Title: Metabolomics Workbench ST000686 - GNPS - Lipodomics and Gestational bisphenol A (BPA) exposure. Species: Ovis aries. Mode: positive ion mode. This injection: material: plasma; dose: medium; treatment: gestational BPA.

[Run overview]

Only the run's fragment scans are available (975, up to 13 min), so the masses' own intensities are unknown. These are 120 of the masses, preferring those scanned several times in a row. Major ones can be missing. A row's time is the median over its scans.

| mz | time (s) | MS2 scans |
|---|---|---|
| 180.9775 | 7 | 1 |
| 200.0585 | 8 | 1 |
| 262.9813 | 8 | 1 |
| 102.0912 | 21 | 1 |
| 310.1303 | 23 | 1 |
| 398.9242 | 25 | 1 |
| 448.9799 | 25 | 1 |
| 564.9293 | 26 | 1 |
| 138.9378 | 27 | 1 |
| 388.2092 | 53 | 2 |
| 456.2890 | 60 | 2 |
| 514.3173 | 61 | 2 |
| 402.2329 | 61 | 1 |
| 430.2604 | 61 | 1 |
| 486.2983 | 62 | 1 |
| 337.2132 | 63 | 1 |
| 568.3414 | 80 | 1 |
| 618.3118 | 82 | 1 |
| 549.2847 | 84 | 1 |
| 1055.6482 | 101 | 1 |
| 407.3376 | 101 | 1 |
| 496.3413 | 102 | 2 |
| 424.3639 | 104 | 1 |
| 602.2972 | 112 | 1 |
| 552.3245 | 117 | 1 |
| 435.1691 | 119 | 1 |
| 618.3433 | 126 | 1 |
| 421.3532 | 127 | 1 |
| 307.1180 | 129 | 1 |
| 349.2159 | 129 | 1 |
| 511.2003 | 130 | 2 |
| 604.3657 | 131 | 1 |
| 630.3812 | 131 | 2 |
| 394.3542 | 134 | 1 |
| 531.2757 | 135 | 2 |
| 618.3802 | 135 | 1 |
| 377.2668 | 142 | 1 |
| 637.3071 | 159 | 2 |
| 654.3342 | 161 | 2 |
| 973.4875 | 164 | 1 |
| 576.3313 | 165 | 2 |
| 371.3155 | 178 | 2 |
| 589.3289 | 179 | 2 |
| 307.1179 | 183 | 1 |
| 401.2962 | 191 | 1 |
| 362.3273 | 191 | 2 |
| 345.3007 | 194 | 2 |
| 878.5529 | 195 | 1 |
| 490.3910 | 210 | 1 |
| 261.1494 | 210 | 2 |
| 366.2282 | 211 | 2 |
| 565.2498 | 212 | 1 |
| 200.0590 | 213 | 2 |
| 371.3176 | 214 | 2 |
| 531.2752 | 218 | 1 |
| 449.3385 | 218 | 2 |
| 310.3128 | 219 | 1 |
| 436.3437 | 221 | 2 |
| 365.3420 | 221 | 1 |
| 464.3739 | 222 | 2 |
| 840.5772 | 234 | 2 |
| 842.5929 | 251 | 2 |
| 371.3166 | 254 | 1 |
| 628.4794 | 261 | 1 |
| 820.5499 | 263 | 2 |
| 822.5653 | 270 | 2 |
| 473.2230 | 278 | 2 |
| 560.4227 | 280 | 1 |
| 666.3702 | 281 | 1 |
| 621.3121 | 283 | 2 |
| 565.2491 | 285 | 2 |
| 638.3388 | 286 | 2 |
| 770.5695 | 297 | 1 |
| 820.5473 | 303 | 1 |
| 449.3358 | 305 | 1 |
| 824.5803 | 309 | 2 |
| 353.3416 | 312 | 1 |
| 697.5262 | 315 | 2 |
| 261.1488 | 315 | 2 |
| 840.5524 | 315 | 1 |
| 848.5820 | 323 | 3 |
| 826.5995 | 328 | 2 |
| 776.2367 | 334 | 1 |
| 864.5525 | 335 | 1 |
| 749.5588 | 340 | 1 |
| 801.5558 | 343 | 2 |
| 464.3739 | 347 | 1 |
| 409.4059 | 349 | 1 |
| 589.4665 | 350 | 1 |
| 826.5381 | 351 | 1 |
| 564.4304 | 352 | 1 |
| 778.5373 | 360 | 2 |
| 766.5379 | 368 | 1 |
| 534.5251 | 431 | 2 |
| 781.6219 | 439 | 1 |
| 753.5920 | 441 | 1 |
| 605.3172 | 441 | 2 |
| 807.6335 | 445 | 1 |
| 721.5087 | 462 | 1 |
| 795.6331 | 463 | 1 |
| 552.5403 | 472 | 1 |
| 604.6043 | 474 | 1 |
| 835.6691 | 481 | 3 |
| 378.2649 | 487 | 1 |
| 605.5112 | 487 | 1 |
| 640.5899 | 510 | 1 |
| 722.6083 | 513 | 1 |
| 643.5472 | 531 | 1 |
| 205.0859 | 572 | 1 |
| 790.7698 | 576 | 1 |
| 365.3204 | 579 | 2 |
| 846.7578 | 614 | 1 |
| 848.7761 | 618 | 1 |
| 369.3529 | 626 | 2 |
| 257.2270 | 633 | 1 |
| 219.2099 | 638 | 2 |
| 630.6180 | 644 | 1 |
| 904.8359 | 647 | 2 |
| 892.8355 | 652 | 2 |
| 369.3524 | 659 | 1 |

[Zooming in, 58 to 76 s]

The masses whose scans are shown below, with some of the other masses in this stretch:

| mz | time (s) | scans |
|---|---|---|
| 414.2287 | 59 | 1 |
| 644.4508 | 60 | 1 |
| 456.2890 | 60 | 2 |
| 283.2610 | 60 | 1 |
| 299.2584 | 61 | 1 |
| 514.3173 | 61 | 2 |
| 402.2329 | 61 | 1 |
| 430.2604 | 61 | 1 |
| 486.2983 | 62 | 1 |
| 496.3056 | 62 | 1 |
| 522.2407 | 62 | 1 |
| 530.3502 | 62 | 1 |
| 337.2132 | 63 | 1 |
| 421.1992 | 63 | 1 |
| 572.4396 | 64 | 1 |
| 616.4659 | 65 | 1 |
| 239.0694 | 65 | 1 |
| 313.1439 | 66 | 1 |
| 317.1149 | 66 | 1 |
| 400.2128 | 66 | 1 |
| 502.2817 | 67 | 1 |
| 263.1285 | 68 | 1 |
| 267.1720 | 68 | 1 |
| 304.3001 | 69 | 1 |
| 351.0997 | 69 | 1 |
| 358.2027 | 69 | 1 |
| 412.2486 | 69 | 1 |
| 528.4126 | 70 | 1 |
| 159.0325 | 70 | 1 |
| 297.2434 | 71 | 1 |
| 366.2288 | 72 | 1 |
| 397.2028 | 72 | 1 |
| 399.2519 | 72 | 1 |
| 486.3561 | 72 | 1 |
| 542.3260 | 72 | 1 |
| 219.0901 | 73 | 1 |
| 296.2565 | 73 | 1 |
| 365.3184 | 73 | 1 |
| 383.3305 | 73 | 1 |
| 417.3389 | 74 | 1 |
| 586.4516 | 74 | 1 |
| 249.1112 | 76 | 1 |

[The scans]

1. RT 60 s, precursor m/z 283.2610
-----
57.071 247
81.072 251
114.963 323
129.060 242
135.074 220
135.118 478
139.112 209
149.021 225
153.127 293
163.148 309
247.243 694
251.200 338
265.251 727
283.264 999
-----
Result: Precursor loses H2O to 265.251.

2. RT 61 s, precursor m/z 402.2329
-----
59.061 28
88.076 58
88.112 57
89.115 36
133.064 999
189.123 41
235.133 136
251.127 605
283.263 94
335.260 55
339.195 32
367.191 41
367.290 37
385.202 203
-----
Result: Precursor loses NH3 to 385.202. Tentative formulas, best first: C20H36NO5S+ 0.54. The first would be C20H35NO5S as [M+H]+. Assuming C20H36NO5S+: assigned product ions: 385.202 C20H33O5S+, 367.191 C20H31O4S+, 283.263 C18H35O2+, 251.127 C14H19O4+, 235.133 C14H19O3+, 133.064 C9H9O+, 88.112 C5H14N+, 88.076 C4H10NO+.

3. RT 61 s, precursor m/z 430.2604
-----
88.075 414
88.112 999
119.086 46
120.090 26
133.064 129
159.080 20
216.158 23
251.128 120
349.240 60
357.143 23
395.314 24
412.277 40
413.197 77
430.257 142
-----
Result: Tentative formulas, best first: C25H36NO5+ 0.61. Assuming C25H36NO5+: assigned ions: 251.128 C14H19O4+, 133.064 C9H9O+, 119.086 C9H11+.

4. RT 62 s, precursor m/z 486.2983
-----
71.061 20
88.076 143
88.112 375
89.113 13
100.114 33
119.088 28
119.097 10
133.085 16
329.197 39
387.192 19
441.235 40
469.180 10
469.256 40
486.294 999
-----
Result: Precursor loses C2H7N to 441.235. Fragments with one fitting formula: 88.112 C5H14N+, 88.076 C4H10NO+, 71.061 C3H7N2+. Tentative formulas, best first: C27H40N3O5+ 0.10.

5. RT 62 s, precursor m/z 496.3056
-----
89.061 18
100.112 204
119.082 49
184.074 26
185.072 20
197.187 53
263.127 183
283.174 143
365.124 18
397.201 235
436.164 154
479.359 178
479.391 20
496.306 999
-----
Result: Ion formula probably C23H47NO8P+. This spectrum alone may not be enough to confirm it.

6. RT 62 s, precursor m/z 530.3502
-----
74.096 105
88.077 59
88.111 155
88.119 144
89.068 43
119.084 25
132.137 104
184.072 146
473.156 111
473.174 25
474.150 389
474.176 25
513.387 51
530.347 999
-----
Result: Fragments with one fitting formula: 132.137 C7H18NO+, 88.111 C5H14N+, 88.077 C4H10NO+, 74.096 C4H12N+.

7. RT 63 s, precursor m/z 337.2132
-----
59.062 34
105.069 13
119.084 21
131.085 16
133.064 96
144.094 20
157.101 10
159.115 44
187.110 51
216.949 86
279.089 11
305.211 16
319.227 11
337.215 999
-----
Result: Fragments with one fitting formula: 157.101 C12H13+.

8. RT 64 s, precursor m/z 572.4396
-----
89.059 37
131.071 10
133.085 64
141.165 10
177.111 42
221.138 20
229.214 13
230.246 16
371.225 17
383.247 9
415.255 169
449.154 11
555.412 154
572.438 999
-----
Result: Tentatively CCCCCCCCCCOCCOCCOCCOCCOCCOCCOCCOCCOCCO or a related isomer (C28H58O10, [M+NH4]+). Likely class: Organooxygen compounds.
Annotated peaks: m/z 572.438 C28H62NO10+ precursor | m/z 555.412 C28H59O10+ (NH3 lost) | m/z 415.255 C18H39O10+ | m/z 371.225 C16H35O9+ | m/z 230.246 C14H32NO+ | m/z 229.214 C14H29O2+ | m/z 221.138 C10H21O5+ | m/z 177.111 C8H17O4+ | m/z 133.085 C6H13O3+ | m/z 131.071 C6H11O3+ | m/z 89.059 C4H9O2+

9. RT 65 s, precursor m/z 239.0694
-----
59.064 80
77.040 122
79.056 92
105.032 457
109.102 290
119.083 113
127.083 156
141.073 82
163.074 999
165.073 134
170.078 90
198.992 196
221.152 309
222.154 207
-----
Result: No annotation.

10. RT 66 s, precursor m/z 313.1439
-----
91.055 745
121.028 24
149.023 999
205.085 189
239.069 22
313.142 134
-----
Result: Likely Benzyl butyl phthalate, CCCCOC(=O)c1ccccc1C(=O)OCc1ccccc1 or a close isomer (C19H20O4, [M+H]+).
Annotated peaks: m/z 313.142 C19H21O4+ precursor | m/z 205.085 C12H13O3+ | m/z 149.023 C8H5O3+ | m/z 91.055 C7H7+

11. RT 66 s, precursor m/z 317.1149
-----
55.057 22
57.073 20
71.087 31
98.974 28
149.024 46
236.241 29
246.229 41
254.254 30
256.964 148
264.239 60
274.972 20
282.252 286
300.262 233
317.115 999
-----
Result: Fragments with one fitting formula: 71.087 C5H11+.

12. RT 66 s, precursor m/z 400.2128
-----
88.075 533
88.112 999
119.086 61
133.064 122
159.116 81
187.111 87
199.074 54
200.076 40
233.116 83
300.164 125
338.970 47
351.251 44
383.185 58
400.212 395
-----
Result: Ion formula probably C23H30NO5+. This scan alone may not settle the call.
Annotated peaks: m/z 400.212 C23H30NO5+ precursor | m/z 383.185 C23H27O5+ (NH3 lost) | m/z 233.116 C14H17O3+ | m/z 199.074 C13H11O2+ | m/z 187.111 C13H15O+ | m/z 159.116 C12H15+ | m/z 133.064 C9H9O+ | m/z 119.086 C9H11+

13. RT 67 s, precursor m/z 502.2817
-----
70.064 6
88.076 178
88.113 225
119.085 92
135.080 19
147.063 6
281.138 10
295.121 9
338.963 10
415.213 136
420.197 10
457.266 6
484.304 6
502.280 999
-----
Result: Fragments with one fitting formula: 119.085 C9H11+, 88.113 C5H14N+, 88.076 C4H10NO+. Tentative formulas, best first: C28H40NO7+ 0.46.

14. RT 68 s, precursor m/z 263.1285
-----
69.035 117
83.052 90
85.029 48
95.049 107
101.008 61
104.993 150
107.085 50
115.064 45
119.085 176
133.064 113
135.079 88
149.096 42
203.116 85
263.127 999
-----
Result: Fragments with one fitting formula: 85.029 C4H5O2+.

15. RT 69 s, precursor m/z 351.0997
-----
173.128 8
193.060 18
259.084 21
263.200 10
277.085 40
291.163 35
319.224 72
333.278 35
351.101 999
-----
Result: Composition C19H20KO4+; not identified further. Another ion of the same compound would help confirm this.

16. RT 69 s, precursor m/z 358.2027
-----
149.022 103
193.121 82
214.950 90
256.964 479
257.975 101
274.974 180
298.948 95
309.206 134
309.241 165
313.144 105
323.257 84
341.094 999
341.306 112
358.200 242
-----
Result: Precursor loses C2H7N to 313.144.

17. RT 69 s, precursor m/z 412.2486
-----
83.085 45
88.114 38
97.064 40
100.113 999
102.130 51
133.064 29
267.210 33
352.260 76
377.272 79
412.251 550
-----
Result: Tentative formulas, best first: C25H34NO4+ 0.61; C18H39NO7P+ 0.09. The first would be C25H33NO4 as [M+H]+. Assuming C25H34NO4+: peaks explained: 100.113 C6H14N+, 83.085 C6H11+.

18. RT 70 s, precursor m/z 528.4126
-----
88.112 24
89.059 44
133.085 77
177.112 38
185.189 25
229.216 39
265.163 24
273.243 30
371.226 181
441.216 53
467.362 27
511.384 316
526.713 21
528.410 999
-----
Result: Tentatively CCCCCCCCCCOCCOCCOCCOCCOCCOCCOCCOCCO or a related isomer (C26H54O9, [M+NH4]+). Likely class: Organooxygen compounds.
Annotated peaks: m/z 528.410 C26H58NO9+ precursor | m/z 511.384 C26H55O9+ (NH3 lost) | m/z 371.226 C16H35O9+ | m/z 273.243 C16H33O3+ | m/z 265.163 C12H25O6+ | m/z 229.216 C14H29O2+ | m/z 185.189 C12H25O+ | m/z 177.112 C8H17O4+ | m/z 133.085 C6H13O3+ | m/z 89.059 C4H9O2+

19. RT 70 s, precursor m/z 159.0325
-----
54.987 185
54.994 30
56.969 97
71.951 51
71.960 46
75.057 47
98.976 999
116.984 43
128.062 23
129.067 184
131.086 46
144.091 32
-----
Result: Likely inorganic or metal-containing ion.

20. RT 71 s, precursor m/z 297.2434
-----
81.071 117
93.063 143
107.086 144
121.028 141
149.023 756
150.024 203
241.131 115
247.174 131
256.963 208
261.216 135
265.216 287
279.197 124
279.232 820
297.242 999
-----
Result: Composition C18H33O3+; not identified further.

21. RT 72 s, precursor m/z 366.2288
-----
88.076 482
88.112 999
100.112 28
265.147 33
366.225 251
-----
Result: Fragments with one fitting formula: 88.112 C5H14N+, 88.076 C4H10NO+.

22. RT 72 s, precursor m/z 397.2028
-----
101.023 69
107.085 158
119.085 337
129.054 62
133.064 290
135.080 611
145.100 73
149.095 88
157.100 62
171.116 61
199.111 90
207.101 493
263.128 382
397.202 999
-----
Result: Ion formula probably C24H29O5+.
Annotated peaks: m/z 397.202 C24H29O5+ precursor | m/z 263.128 C15H19O4+ | m/z 207.101 C12H15O3+ | m/z 199.111 C14H15O+ | m/z 171.116 C13H15+ | m/z 157.100 C12H13+ | m/z 149.095 C10H13O+ | m/z 145.100 C11H13+ | m/z 135.080 C9H11O+ | m/z 133.064 C9H9O+ | m/z 129.054 C6H9O3+ | m/z 119.085 C9H11+ | m/z 107.085 C8H11+ | m/z 101.023 C4H5O3+
Candidates for C24H30O6 [M+H-H2O]+, with the chance of each: Dimethyldibenzylidene sorbitol, Cc1ccc(C2OC3COC(c4ccc(C)c(C)c4)OC3C(C(O)CO)O2)cc1C, p=10% | Cc1cc(C)cc(C2OC3COC(c4cc(C)cc(C)c4)OC3C(C(O)CO)O2)c1, p=3% | none of these, p=87%

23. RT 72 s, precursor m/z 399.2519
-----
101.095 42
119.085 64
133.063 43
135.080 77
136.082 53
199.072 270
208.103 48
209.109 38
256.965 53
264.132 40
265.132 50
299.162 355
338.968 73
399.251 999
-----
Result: [M+H]+ of C18H39O7P; best candidate, uncertain: Tri(butoxyethyl)phosphate, CCCCOCCOP(=O)(OCCOCCCC)OCCOCCCC.
Annotated peaks: m/z 399.251 C18H40O7P+ precursor | m/z 299.162 C12H28O6P+ | m/z 199.072 C6H16O5P+ | m/z 135.080 C9H11O+ | m/z 133.063 C9H9O+ | m/z 119.085 C9H11+ | m/z 101.095 C6H13O+
Candidates for C18H39O7P [M+H]+, with the chance of each: Tri(butoxyethyl)phosphate, CCCCOCCOP(=O)(OCCOCCCC)OCCOCCCC, p=69% | tris[1-(2-methylpropoxy)ethyl] phosphate, CC(C)COC(C)OP(=O)(OC(C)OCC(C)C)OC(C)OCC(C)C, p=13% | none of these, p=18%

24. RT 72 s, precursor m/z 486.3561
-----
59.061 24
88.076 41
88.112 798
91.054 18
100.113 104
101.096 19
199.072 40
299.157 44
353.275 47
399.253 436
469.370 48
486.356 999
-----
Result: Fragments with one fitting formula: 100.113 C6H14N+, 88.112 C5H14N+, 88.076 C4H10NO+.

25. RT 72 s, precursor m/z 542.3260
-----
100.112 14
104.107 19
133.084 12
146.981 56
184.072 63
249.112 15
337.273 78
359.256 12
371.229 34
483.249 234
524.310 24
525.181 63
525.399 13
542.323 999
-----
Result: Tentatively the lipid LPC 20:5 (C28H48NO7P, [M+H]+).
Annotated peaks: m/z 542.323 C28H49NO7P+ precursor | m/z 524.310 C28H47NO6P+ (H2O lost) | m/z 483.249 C25H40O7P+ (C3H9N lost) | m/z 359.256 C23H35O3+ | m/z 337.273 C21H37O3+ | m/z 249.112 C14H17O4+ | m/z 184.072 C5H15NO4P+ | m/z 104.107 C5H14NO+ | m/z 100.112 C6H14N+

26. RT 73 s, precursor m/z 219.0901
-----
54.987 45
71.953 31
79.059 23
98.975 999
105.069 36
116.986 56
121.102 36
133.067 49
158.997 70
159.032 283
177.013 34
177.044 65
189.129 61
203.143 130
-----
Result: Likely metal adduct ion.

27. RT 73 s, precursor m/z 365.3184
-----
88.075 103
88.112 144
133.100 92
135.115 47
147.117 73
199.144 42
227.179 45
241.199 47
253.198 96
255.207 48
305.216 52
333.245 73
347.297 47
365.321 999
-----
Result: Fragments with one fitting formula: 147.117 C11H15+, 88.112 C5H14N+, 88.075 C4H10NO+.

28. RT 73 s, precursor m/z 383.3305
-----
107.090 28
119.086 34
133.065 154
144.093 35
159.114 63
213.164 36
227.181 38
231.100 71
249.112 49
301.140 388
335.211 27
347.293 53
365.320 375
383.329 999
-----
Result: Ion formula probably C27H43O+. This scan alone may not settle the call.

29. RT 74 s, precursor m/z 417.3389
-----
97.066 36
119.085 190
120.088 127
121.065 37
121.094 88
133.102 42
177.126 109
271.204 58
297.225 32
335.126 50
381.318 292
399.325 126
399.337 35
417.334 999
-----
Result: Composition C27H45O3+; not identified further.

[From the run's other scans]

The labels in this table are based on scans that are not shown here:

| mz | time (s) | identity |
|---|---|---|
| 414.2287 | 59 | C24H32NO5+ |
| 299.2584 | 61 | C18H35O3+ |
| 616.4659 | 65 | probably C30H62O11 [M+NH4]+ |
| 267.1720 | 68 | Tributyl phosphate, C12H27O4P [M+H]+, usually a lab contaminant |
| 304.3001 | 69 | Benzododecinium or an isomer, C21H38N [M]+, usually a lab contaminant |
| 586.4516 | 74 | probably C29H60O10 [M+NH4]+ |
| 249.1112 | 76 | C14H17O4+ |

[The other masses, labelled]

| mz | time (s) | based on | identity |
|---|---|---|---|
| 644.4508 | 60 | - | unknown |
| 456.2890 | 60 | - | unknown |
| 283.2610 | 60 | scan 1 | unknown |
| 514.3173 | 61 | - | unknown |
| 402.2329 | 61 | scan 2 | unknown |
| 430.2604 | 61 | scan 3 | unknown |
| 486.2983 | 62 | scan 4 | unknown |
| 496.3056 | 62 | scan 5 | tentatively C23H47NO8P+ |
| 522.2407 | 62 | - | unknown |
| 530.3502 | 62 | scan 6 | unknown |
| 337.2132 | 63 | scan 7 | unknown |
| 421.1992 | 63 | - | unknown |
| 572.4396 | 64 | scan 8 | tentatively CCCCCCCCCCOCCOCCOCCOCCOCCOCCOCCOCCOCCO or an isomer, C28H58O10 [M+NH4]+, usually a lab contaminant |
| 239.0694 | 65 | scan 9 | unknown |
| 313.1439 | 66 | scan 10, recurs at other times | likely Benzyl butyl phthalate or an isomer, C19H20O4 [M+H]+, usually a lab contaminant (perhaps background, or a peak's tail) |
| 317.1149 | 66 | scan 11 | unknown |
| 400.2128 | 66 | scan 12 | tentatively C23H30NO5+ |
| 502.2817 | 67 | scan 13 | unknown |
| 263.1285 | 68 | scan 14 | unknown |
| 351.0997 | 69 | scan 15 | probably C19H20KO4+ |
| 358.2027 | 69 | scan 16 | unknown |
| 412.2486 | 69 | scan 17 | unknown |
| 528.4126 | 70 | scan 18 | tentatively CCCCCCCCCCOCCOCCOCCOCCOCCOCCOCCOCCO or an isomer, C26H54O9 [M+NH4]+, usually a lab contaminant |
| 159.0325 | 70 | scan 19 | probably an inorganic or metal-containing ion |
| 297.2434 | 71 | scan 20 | probably C18H33O3+ |
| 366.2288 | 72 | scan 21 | unknown |
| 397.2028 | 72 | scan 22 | tentatively C24H29O5+ |
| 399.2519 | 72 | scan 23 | tentatively Tri(butoxyethyl)phosphate, C18H39O7P [M+H]+, usually a lab contaminant |
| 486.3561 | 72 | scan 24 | unknown |
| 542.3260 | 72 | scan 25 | tentatively LPC 20:5, C28H48NO7P [M+H]+ |
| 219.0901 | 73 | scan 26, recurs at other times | probably a metal adduct ion (perhaps background, or a peak's tail) |
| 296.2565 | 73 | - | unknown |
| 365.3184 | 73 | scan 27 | unknown |
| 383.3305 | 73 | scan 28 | tentatively C27H43O+ |
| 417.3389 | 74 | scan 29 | probably C27H45O3+ |